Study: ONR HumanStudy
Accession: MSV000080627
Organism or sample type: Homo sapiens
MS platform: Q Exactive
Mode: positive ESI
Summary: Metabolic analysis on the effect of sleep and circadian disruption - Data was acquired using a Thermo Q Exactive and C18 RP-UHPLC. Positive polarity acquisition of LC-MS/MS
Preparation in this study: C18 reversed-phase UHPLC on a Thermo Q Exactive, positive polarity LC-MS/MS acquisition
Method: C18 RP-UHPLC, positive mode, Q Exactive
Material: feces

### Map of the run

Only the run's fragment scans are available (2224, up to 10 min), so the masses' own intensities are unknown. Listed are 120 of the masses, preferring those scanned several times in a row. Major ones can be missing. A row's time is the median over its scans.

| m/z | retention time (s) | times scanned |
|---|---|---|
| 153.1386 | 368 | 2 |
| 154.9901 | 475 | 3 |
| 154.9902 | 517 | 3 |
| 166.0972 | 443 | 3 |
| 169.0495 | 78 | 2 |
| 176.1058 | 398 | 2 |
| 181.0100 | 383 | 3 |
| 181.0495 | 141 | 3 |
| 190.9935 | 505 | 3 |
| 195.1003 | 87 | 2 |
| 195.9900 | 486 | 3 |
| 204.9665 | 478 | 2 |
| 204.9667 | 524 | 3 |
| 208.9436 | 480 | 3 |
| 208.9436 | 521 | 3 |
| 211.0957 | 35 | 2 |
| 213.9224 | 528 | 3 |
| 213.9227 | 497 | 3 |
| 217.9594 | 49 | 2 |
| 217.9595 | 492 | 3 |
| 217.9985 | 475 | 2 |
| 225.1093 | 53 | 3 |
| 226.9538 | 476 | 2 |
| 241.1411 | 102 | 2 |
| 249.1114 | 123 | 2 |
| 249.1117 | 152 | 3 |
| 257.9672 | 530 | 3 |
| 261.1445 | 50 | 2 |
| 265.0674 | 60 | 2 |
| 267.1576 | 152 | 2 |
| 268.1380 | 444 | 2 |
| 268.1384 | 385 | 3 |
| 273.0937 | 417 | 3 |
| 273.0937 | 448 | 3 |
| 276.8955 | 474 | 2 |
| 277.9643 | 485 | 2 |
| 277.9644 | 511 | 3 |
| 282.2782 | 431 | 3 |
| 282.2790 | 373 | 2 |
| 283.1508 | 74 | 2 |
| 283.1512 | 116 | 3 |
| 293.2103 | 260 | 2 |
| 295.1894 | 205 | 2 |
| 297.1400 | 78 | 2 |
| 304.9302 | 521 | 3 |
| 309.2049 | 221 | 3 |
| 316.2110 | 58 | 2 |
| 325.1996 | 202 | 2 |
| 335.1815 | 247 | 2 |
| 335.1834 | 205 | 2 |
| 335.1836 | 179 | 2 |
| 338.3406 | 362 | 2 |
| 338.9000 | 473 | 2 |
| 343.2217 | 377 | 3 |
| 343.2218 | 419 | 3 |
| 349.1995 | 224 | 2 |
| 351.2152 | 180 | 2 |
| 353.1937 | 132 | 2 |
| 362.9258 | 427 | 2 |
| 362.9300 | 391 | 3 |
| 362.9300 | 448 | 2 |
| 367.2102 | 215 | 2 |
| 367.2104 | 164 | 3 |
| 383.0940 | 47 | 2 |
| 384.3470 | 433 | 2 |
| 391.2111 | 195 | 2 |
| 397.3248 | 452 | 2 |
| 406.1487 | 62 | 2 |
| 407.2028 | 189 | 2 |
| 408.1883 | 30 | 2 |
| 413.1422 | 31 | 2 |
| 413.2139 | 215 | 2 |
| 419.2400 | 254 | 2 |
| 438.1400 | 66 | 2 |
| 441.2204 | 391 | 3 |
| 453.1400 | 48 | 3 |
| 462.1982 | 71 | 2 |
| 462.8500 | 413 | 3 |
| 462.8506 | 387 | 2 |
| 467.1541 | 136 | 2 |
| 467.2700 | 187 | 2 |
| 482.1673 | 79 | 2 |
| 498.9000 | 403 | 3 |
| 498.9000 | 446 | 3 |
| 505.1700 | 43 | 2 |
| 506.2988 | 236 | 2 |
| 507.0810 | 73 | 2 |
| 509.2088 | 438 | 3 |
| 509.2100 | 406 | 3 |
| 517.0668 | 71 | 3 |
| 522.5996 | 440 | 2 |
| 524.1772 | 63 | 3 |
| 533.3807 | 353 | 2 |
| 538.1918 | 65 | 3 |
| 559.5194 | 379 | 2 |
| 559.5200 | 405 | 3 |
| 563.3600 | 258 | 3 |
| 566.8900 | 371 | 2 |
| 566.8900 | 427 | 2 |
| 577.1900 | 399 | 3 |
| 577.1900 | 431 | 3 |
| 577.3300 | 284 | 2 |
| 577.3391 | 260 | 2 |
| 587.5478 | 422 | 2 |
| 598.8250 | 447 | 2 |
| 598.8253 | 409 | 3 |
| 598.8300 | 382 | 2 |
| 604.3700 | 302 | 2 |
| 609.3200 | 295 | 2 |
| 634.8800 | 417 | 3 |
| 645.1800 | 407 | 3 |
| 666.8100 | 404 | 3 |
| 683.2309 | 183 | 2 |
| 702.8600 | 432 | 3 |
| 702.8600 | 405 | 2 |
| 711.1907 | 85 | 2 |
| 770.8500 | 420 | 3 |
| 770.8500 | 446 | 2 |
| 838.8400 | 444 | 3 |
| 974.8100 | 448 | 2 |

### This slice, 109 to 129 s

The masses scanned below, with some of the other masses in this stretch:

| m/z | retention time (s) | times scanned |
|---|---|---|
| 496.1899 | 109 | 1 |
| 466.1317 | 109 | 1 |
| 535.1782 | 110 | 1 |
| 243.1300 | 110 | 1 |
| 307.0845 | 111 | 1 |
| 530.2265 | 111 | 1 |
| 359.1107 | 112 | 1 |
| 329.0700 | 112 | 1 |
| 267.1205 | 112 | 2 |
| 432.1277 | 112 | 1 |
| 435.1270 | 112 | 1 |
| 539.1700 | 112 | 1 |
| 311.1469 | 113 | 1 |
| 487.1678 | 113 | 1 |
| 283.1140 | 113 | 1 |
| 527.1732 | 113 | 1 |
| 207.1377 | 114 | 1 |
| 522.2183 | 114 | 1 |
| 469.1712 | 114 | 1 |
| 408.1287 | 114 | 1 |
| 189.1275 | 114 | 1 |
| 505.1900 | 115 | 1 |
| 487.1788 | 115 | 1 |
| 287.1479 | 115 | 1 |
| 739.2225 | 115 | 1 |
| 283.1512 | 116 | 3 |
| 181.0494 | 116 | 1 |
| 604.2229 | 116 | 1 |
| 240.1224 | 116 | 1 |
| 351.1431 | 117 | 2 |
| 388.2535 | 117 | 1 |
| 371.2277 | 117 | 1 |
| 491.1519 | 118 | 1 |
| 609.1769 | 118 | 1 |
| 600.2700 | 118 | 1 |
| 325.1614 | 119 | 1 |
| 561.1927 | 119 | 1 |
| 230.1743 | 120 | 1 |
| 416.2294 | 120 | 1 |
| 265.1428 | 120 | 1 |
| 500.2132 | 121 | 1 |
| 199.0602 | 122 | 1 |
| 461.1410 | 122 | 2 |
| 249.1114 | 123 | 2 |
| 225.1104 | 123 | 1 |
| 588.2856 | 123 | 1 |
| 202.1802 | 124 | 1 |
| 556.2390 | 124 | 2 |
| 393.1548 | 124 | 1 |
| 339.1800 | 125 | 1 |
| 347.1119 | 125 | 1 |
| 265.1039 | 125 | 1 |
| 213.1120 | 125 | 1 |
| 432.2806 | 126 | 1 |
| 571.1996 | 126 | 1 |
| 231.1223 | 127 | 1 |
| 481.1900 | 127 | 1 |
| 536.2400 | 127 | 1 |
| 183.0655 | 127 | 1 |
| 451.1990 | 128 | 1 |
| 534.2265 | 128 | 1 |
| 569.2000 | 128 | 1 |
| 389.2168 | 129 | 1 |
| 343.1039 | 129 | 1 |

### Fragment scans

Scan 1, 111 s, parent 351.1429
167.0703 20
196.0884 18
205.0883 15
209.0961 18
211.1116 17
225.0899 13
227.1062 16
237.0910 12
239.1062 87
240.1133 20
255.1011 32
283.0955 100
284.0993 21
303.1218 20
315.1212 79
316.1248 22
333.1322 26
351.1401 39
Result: Best ion formula, uncertain: C18H23O7+. The call may need more than this one scan. Confidence 0.56.
Annotated peaks:
m/z 351.1401 precursor
m/z 333.1322 C18H21O6+ (H2O lost)
m/z 315.1212 C18H19O5+ (2 H2O lost)
m/z 303.1218 C17H19O5+ (CH4O2 lost)
m/z 283.0955 C17H15O4+
m/z 255.1011 C16H15O3+
m/z 240.1133 C16H16O2+•
m/z 239.1062 C16H15O2+
m/z 237.0910 C16H13O2+
m/z 227.1062 C15H15O2+
m/z 225.0899 C15H13O2+
m/z 211.1116 C15H15O+
m/z 209.0961 C15H13O+
m/z 196.0884 C14H12O+•
m/z 167.0703 C9H11O3+

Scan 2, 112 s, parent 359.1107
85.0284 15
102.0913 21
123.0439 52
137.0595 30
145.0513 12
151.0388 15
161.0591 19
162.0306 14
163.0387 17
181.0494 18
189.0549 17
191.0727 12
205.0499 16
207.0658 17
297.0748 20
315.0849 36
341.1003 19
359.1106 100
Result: Best ion formula, uncertain: C17H20NaO7+. Confidence 0.63.
Annotated peaks:
m/z 359.1106 precursor
m/z 341.1003 C17H18NaO6+ (H2O lost)
m/z 207.0658 C11H11O4+
m/z 205.0499 C11H9O4+
m/z 189.0549 C11H9O3+
m/z 181.0494 C9H9O4+
m/z 163.0387 C9H7O3+
m/z 162.0306 C9H6O3+•
m/z 161.0591 C10H9O2+
m/z 151.0388 C8H7O3+
m/z 137.0595 C8H9O2+
m/z 123.0439 C7H7O2+
m/z 85.0284 C4H5O2+

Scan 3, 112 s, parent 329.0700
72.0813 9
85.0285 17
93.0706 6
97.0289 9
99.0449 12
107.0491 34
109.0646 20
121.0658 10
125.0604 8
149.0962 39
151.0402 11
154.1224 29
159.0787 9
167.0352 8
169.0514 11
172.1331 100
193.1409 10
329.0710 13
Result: Best ion formula, uncertain: C13H14N4NaO3S+. This ion alone may not settle the call.

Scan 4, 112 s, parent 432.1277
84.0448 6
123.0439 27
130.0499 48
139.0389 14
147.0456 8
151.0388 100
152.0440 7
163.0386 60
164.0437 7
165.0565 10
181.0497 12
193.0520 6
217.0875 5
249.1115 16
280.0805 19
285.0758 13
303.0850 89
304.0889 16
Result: Losses from the precursor: C5H7NO3 to 303.0850. Low-mass fragments fit 130.0499 C5H8NO3+, 84.0448 C4H6NO+.

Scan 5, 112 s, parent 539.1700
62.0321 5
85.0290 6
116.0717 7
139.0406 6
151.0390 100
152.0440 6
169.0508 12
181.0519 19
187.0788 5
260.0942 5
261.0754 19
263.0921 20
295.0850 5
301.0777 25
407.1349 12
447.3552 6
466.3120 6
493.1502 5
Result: Low-mass fragments fit 116.0717 C5H10NO2+, 85.0290 C4H5O2+.

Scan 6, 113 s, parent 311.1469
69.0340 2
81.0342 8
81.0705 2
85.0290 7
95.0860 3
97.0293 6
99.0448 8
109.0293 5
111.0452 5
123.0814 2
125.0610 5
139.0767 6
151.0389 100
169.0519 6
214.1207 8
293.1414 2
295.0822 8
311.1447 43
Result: C14H24NaO6+; most likely C14H24O6 as [M+Na]+. No structure assigned. Confidence 0.75.
Annotated peaks:
m/z 311.1447 precursor
m/z 151.0389 C8H7O3+
m/z 111.0452 C6H7O2+
m/z 109.0293 C6H5O2+
m/z 99.0448 C5H7O2+
m/z 97.0293 C5H5O2+
m/z 85.0290 C4H5O2+
m/z 81.0342 C5H5O+

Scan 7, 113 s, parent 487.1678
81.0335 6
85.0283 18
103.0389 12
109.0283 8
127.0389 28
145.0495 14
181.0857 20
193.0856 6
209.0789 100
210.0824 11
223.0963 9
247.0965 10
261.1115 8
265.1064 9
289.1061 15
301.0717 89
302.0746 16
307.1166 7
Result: Low-mass fragments fit 103.0389 C4H7O3+, 85.0283 C4H5O2+.

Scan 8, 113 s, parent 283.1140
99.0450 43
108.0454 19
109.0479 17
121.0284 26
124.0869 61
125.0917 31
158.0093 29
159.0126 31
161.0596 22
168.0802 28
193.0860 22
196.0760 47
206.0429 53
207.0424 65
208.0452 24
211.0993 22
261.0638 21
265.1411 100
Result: Low-mass fragments fit 108.0454 C6H6NO+, 99.0450 C5H7O2+.

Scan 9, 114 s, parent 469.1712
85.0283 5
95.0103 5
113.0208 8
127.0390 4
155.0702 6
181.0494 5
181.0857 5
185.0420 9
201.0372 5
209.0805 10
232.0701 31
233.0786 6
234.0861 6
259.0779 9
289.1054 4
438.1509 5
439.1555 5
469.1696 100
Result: Tentatively COc1cc(C=CCO)cc(OC)c1OC(CO)COC1OC(CO)C(O)C(O)C1O or a related isomer (C20H30O11, [M+Na]+). Confidence 0.58.
Annotated peaks:
m/z 469.1696 precursor
m/z 439.1555 C19H28NaO10+ (CH2O lost)
m/z 438.1509 C19H27NaO10+•
m/z 289.1054 C14H18NaO5+
m/z 259.0779 C9H16NaO7+
m/z 234.0861 C11H15NaO4+•
m/z 233.0786 C11H14NaO4+
m/z 232.0701 C11H13NaO4+•
m/z 209.0805 C11H13O4+
m/z 201.0372 C6H10NaO6+
m/z 185.0420 C6H10NaO5+
m/z 181.0857 C10H13O3+
m/z 181.0494 C9H9O4+
m/z 155.0702 C8H11O3+
m/z 127.0390 C6H7O3+
m/z 113.0208 C3H6NaO3+
m/z 95.0103 C3H4NaO2+
m/z 85.0283 C4H5O2+

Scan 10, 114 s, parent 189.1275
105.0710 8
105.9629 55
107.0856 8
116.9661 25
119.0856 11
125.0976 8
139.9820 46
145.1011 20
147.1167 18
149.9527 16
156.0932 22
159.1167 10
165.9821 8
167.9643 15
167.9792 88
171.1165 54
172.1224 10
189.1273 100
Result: Best ion formula, uncertain: C13H17O+. Much of the strong signal is not assigned to this ion.

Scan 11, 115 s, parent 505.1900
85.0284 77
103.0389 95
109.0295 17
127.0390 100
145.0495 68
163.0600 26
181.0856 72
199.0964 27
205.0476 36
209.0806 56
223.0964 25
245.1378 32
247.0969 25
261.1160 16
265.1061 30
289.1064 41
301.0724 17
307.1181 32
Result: C22H33O13+; most likely C22H32O13 as [M+H]+. No structure assigned. Confidence 0.91.
Annotated peaks:
m/z 307.1181 C16H19O6+
m/z 265.1061 C14H17O5+
m/z 247.0969 C14H15O4+
m/z 245.1378 C12H21O5+
m/z 223.0964 C12H15O4+
m/z 209.0806 C11H13O4+
m/z 199.0964 C10H15O4+
m/z 181.0856 C10H13O3+
m/z 163.0600 C6H11O5+
m/z 145.0495 C6H9O4+
m/z 127.0390 C6H7O3+
m/z 109.0295 C6H5O2+
m/z 103.0389 C4H7O3+
m/z 85.0284 C4H5O2+

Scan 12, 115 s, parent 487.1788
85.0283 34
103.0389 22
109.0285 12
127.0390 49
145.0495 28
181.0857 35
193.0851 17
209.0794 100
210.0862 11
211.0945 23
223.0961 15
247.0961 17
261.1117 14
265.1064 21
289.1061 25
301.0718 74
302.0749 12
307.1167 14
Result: Elutes with scan 11, and together they fit one molecule, C22H32O13, as [M+H]+ there and [M+H-H2O]+ here. So this ion is probably C22H31O12+.
Annotated peaks:
m/z 307.1167 C16H19O6+
m/z 289.1061 C16H17O5+
m/z 265.1064 C14H17O5+
m/z 261.1117 C15H17O4+
m/z 247.0961 C14H15O4+
m/z 223.0961 C12H15O4+
m/z 209.0794 C11H13O4+
m/z 193.0851 C11H13O3+
m/z 181.0857 C10H13O3+
m/z 145.0495 C6H9O4+
m/z 127.0390 C6H7O3+
m/z 109.0285 C6H5O2+
m/z 103.0389 C4H7O3+
m/z 85.0283 C4H5O2+

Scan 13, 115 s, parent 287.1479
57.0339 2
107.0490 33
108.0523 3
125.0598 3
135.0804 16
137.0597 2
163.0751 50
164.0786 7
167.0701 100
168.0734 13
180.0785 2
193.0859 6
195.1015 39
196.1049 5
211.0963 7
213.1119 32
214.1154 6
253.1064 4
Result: C14H23O6+; most likely C14H22O6 as [M+H]+. No structure assigned. Confidence 0.86.
Structure candidates for C14H22O6 [M+H]+, most likely first:
COc1cc(CCCO)cc(OC)c1OC(CO)CO (0.14)
not listed (0.86)
Annotated peaks:
m/z 213.1119 C11H17O4+ (C3H6O2 lost)
m/z 211.0963 C11H15O4+ (C3H8O2 lost)
m/z 195.1015 C11H15O3+ (C3H8O3 lost)
m/z 193.0859 C11H13O3+
m/z 167.0701 C9H11O3+
m/z 135.0804 C9H11O+
m/z 107.0490 C7H7O+

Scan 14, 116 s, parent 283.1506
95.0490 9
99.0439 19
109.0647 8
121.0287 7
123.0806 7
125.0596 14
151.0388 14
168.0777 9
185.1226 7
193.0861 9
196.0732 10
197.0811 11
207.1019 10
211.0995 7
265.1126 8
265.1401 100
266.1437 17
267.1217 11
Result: Losses from the precursor: H2O to 265.1401. Candidate ion formulas, none certain: C13H24NaO5+, score 0.24; C10H23N2O7+, score 0.09.

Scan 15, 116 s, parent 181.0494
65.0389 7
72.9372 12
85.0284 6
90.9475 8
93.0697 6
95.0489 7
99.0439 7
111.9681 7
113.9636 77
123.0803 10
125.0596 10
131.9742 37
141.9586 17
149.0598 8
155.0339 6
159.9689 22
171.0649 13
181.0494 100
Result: The ion is C9H9O4+. Much of the strong signal is not assigned to this ion.

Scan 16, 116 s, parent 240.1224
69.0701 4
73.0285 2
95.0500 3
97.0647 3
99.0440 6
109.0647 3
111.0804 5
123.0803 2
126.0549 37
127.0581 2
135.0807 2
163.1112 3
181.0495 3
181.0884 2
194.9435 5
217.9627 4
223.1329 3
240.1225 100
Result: C12H18NO4+; most likely C12H17NO4 as [M+H]+. No structure assigned. Confidence 0.80.
Annotated peaks:
m/z 240.1225 precursor
m/z 181.0495 C9H9O4+ (C3H9N lost)
m/z 163.1112 C11H15O+ (CH3NO3 lost)
m/z 135.0807 C9H11O+
m/z 126.0549 C6H8NO2+
m/z 123.0803 C8H11O+
m/z 111.0804 C7H11O+
m/z 109.0647 C7H9O+
m/z 99.0440 C5H7O2+
m/z 97.0647 C6H9O+
m/z 95.0500 C6H7O+
m/z 73.0285 C3H5O2+
m/z 69.0701 C5H9+

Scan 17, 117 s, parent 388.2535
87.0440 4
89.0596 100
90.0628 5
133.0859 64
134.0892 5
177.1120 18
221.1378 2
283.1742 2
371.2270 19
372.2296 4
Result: Likely Octaethylene glycol, OCCOCCOCCOCCOCCOCCOCCOCCO (C16H34O9, [M+NH4]+). Confidence 0.90. Class: Organooxygen compounds.
Structure candidates for C16H34O9 [M+NH4]+, most likely first:
Octaethylene glycol, OCCOCCOCCOCCOCCOCCOCCOCCO (0.90)
not listed (0.10)
Annotated peaks:
m/z 371.2270 C16H35O9+ (NH3 lost)
m/z 177.1120 C8H17O4+
m/z 133.0859 C6H13O3+
m/z 89.0596 C4H9O2+

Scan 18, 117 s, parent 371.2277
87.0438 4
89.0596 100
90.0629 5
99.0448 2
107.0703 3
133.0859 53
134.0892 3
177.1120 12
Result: Comes out with scan 17, and together they fit one molecule, C16H34O9, as [M+NH4]+ there and [M+H]+ here. Best structure, with high confidence: Octaethylene glycol, OCCOCCOCCOCCOCCOCCOCCOCCO (C16H34O9, [M+H]+). Confidence 0.92. Class: Organooxygen compounds.
Structure candidates for C16H34O9 [M+H]+, most likely first:
Octaethylene glycol, OCCOCCOCCOCCOCCOCCOCCOCCO (0.92)
not listed (0.08)
Annotated peaks:
m/z 177.1120 C8H17O4+
m/z 133.0859 C6H13O3+
m/z 89.0596 C4H9O2+
m/z 87.0438 C4H7O2+

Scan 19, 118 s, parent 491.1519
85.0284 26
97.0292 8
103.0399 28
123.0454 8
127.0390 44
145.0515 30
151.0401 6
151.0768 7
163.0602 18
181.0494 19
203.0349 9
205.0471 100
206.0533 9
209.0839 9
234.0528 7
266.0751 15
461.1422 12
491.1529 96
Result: Appears at about the same time as scan 9, and the two masses fit one molecule, C20H30O11, as [M+Na]+ there and [M+2Na-H]+ here. From this scan alone: Losses from the precursor: CH2O to 461.1422. Low-mass fragments fit 97.0292 C5H5O2+, 85.0284 C4H5O2+.

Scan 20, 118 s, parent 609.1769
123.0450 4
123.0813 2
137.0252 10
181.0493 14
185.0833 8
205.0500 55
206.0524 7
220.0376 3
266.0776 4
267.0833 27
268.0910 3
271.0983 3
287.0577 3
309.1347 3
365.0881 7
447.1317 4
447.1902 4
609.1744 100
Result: C26H34NaO15+; most likely C26H34O15 as [M+Na]+. No structure assigned. Confidence 0.73.
Structure candidates for C26H34O15 [M+Na]+, most likely first:
COc1cc(C(=O)OCC2OC(Oc3c(OC)cc(C(O)C(O)CO)cc3OC)C(O)C(O)C2O)cc(OC)c1O (in silico) (0.12)
COc1cc(C(=O)OCC2OC(OC(CO)C(O)c3cc(OC)c(O)c(OC)c3)C(O)C(O)C2O)cc(OC)c1O (0.04)
not listed (0.84)
Annotated peaks:
m/z 609.1744 precursor
m/z 365.0881 C17H17O9+
m/z 309.1347 C16H21O6+
m/z 271.0983 C16H15O4+
m/z 267.0833 C11H16NaO6+
m/z 205.0500 C11H9O4+
m/z 181.0493 C9H9O4+
m/z 123.0813 C8H11O+
m/z 123.0450 C7H7O2+

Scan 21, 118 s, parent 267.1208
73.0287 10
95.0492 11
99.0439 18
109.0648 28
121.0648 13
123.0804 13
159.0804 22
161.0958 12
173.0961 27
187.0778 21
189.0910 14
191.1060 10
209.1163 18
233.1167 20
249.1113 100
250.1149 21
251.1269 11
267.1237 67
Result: Best ion formula, uncertain: C14H19O5+. Confidence 0.71.
Annotated peaks:
m/z 267.1237 precursor
m/z 249.1113 C14H17O4+ (H2O lost)
m/z 209.1163 C12H17O3+ (C2H2O2 lost)
m/z 191.1060 C12H15O2+ (C2H4O3 lost)
m/z 189.0910 C12H13O2+ (C2H6O3 lost)
m/z 173.0961 C12H13O+ (C2H6O4 lost)
m/z 161.0958 C11H13O+
m/z 159.0804 C11H11O+
m/z 123.0804 C8H11O+
m/z 121.0648 C8H9O+
m/z 109.0648 C7H9O+
m/z 99.0439 C5H7O2+
m/z 95.0492 C6H7O+
m/z 73.0287 C3H5O2+

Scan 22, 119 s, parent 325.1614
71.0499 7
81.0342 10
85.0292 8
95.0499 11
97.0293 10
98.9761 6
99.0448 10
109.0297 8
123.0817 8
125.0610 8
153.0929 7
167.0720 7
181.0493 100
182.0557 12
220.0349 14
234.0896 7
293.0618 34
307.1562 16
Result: Low-mass fragments fit 99.0448 C5H7O2+, 97.0293 C5H5O2+, 95.0499 C6H7O+, 85.0292 C4H5O2+, 81.0342 C5H5O+, 71.0499 C4H7O+.

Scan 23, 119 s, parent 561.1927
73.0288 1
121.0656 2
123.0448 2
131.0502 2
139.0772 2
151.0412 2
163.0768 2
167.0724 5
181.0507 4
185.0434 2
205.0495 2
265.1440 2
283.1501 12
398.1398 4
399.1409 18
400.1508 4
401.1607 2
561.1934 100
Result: C26H34NaO12+; most likely C26H34O12 as [M+Na]+. No structure assigned. Confidence 0.94.
Annotated peaks:
m/z 561.1934 precursor
m/z 401.1607 C22H25O7+
m/z 399.1409 C20H24NaO7+
m/z 265.1440 C15H21O4+
m/z 205.0495 C11H9O4+
m/z 181.0507 C9H9O4+
m/z 131.0502 C9H7O+
m/z 123.0448 C7H7O2+
m/z 121.0656 C8H9O+
m/z 73.0288 C3H5O2+

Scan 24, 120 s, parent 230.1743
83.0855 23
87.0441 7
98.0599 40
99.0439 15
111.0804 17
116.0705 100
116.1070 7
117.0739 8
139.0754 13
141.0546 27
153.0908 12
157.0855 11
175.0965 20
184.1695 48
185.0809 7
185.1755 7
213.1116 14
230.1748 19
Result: C12H24NO3+; most likely C12H23NO3 as [M+H]+. No structure assigned. Confidence 0.81.
Annotated peaks:
m/z 230.1748 precursor
m/z 184.1695 C11H22NO+ (CH2O2 lost)
m/z 157.0855 C8H13O3+ (C4H11N lost)
m/z 153.0908 C9H13O2+
m/z 116.1070 C6H14NO+
m/z 116.0705 C5H10NO2+
m/z 111.0804 C7H11O+
m/z 99.0439 C5H7O2+
m/z 98.0599 C5H8NO+
m/z 87.0441 C4H7O2+
m/z 83.0855 C6H11+

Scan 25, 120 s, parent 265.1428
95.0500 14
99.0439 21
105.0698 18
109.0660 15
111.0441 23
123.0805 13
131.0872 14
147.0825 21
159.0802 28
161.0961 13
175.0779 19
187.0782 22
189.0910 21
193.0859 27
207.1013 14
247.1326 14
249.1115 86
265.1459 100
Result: Losses from the precursor: H2O to 247.1326. Candidate ion formulas, none certain: C15H21O4+, score 0.79. Assuming C15H21O4+: assigned ions: 249.1115 C14H17O4+, 247.1326 C15H19O3+, 207.1013 C12H15O3+, 193.0859 C11H13O3+, 189.0910 C12H13O2+, 161.0961 C11H13O+, 159.0802 C11H11O+, 123.0805 C8H11O+, 111.0441 C6H7O2+, 109.0660 C7H9O+, 105.0698 C8H9+, 99.0439 C5H7O2+, 95.0500 C6H7O+. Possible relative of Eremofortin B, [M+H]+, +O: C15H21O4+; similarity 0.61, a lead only.

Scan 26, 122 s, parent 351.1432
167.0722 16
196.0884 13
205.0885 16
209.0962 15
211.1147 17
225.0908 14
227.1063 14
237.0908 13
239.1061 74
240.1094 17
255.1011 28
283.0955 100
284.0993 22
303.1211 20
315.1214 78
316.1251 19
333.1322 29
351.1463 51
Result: Losses from the precursor: H2O to 333.1322, 2 H2O to 315.1214.

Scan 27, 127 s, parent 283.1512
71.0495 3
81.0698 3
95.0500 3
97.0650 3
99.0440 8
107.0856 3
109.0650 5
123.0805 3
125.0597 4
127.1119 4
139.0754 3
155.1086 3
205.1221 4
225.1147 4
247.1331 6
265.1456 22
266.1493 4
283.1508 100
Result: Low-mass fragments fit 107.0856 C8H11+, 81.0698 C6H9+.

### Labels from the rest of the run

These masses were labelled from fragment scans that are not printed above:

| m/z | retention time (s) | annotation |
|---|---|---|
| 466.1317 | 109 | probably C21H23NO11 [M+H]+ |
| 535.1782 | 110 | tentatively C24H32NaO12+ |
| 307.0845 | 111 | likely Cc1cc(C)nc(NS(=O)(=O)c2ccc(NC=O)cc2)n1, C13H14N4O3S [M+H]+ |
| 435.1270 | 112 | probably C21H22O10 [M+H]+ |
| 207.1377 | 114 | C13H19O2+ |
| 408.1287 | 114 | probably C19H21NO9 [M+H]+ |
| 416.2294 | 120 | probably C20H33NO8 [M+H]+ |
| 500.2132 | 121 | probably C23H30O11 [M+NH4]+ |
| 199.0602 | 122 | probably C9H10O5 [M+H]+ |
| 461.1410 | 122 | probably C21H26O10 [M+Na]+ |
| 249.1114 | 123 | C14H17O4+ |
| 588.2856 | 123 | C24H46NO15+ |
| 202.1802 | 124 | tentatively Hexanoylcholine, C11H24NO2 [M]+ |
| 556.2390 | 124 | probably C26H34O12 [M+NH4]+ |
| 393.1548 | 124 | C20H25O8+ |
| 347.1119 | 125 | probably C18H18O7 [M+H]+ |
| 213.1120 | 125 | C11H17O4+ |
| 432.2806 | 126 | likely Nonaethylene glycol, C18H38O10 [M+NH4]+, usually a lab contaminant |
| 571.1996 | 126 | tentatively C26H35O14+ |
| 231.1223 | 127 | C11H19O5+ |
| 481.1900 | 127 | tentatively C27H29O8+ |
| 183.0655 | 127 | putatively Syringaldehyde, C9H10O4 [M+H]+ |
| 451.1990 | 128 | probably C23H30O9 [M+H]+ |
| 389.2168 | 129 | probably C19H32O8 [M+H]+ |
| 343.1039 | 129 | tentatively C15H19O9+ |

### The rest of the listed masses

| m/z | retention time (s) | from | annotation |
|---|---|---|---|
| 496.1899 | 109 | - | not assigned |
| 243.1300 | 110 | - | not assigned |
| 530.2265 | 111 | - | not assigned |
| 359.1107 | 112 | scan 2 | tentatively C17H20NaO7+ |
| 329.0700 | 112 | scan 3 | tentatively C13H14N4NaO3S+ |
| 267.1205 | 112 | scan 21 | tentatively C14H19O5+ |
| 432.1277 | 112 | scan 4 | not assigned |
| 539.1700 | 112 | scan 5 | not assigned |
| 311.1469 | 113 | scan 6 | probably C14H24O6 [M+Na]+ |
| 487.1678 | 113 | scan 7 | not assigned |
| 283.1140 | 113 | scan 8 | not assigned |
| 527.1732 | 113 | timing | probably [M+Na]+ of the molecule that gives 505.1900 (C22H32O13) |
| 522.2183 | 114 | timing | probably [M+NH4]+ of the molecule that gives 505.1900 (C22H32O13) |
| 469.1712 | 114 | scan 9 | tentatively COc1cc(C=CCO)cc(OC)c1OC(CO)COC1OC(CO)C(O)C(O)C1O or an isomer, C20H30O11 [M+Na]+ |
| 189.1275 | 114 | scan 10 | tentatively C13H17O+ (the spectrum may be mixed) |
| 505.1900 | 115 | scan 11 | probably C22H32O13 [M+H]+ |
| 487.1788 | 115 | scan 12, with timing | probably [M+H-H2O]+ of the molecule that gives 505.1900 (C22H32O13) |
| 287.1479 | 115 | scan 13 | probably C14H22O6 [M+H]+ |
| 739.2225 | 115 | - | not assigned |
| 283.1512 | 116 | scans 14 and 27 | not assigned |
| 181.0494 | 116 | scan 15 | probably C9H9O4+ (the spectrum may be mixed) |
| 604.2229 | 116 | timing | probably [M+NH4]+ of the molecule that gives 609.1769 (C26H34O15) |
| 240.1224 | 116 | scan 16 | probably C12H17NO4 [M+H]+ |
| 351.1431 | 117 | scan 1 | tentatively C18H23O7+ |
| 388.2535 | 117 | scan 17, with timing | probably [M+NH4]+ of the molecule that gives 371.2277 (Octaethylene glycol), usually a lab contaminant |
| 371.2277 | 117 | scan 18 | Octaethylene glycol, C16H34O9 [M+H]+, usually a lab contaminant |
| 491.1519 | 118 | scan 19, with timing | probably [M+2Na-H]+ of the molecule that gives 469.1712 (C20H30O11) |
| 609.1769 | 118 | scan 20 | probably C26H34O15 [M+Na]+ |
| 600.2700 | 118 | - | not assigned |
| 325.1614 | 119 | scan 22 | not assigned |
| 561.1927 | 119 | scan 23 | probably C26H34O12 [M+Na]+ |
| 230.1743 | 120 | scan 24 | probably C12H23NO3 [M+H]+ |
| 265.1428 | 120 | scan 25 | not assigned |
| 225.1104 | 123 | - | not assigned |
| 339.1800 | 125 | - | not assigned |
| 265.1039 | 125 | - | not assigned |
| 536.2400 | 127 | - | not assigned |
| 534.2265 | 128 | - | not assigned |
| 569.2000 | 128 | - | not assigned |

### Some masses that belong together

- At 114 s, 2 masses probably come from one molecule, tentatively COc1cc(C=CCO)cc(OC)c1OC(CO)COC1OC(CO)C(O)C(O)C1O or an isomer (C20H30O11): 469.1712 [M+Na]+ and 491.1519 [M+2Na-H]+.
- At 115 s, 4 masses probably come from one molecule, C22H32O13: 505.1900 [M+H]+, 527.1732 [M+Na]+, 522.2183 [M+NH4]+ and 487.1788 [M+H-H2O]+.
- At 117 s, 2 masses probably come from one molecule, Octaethylene glycol (C16H34O9), usually a lab contaminant: 371.2277 [M+H]+ and 388.2535 [M+NH4]+.
- At 118 s, 2 masses probably come from one molecule, C26H34O15: 609.1769 [M+Na]+ and 604.2229 [M+NH4]+.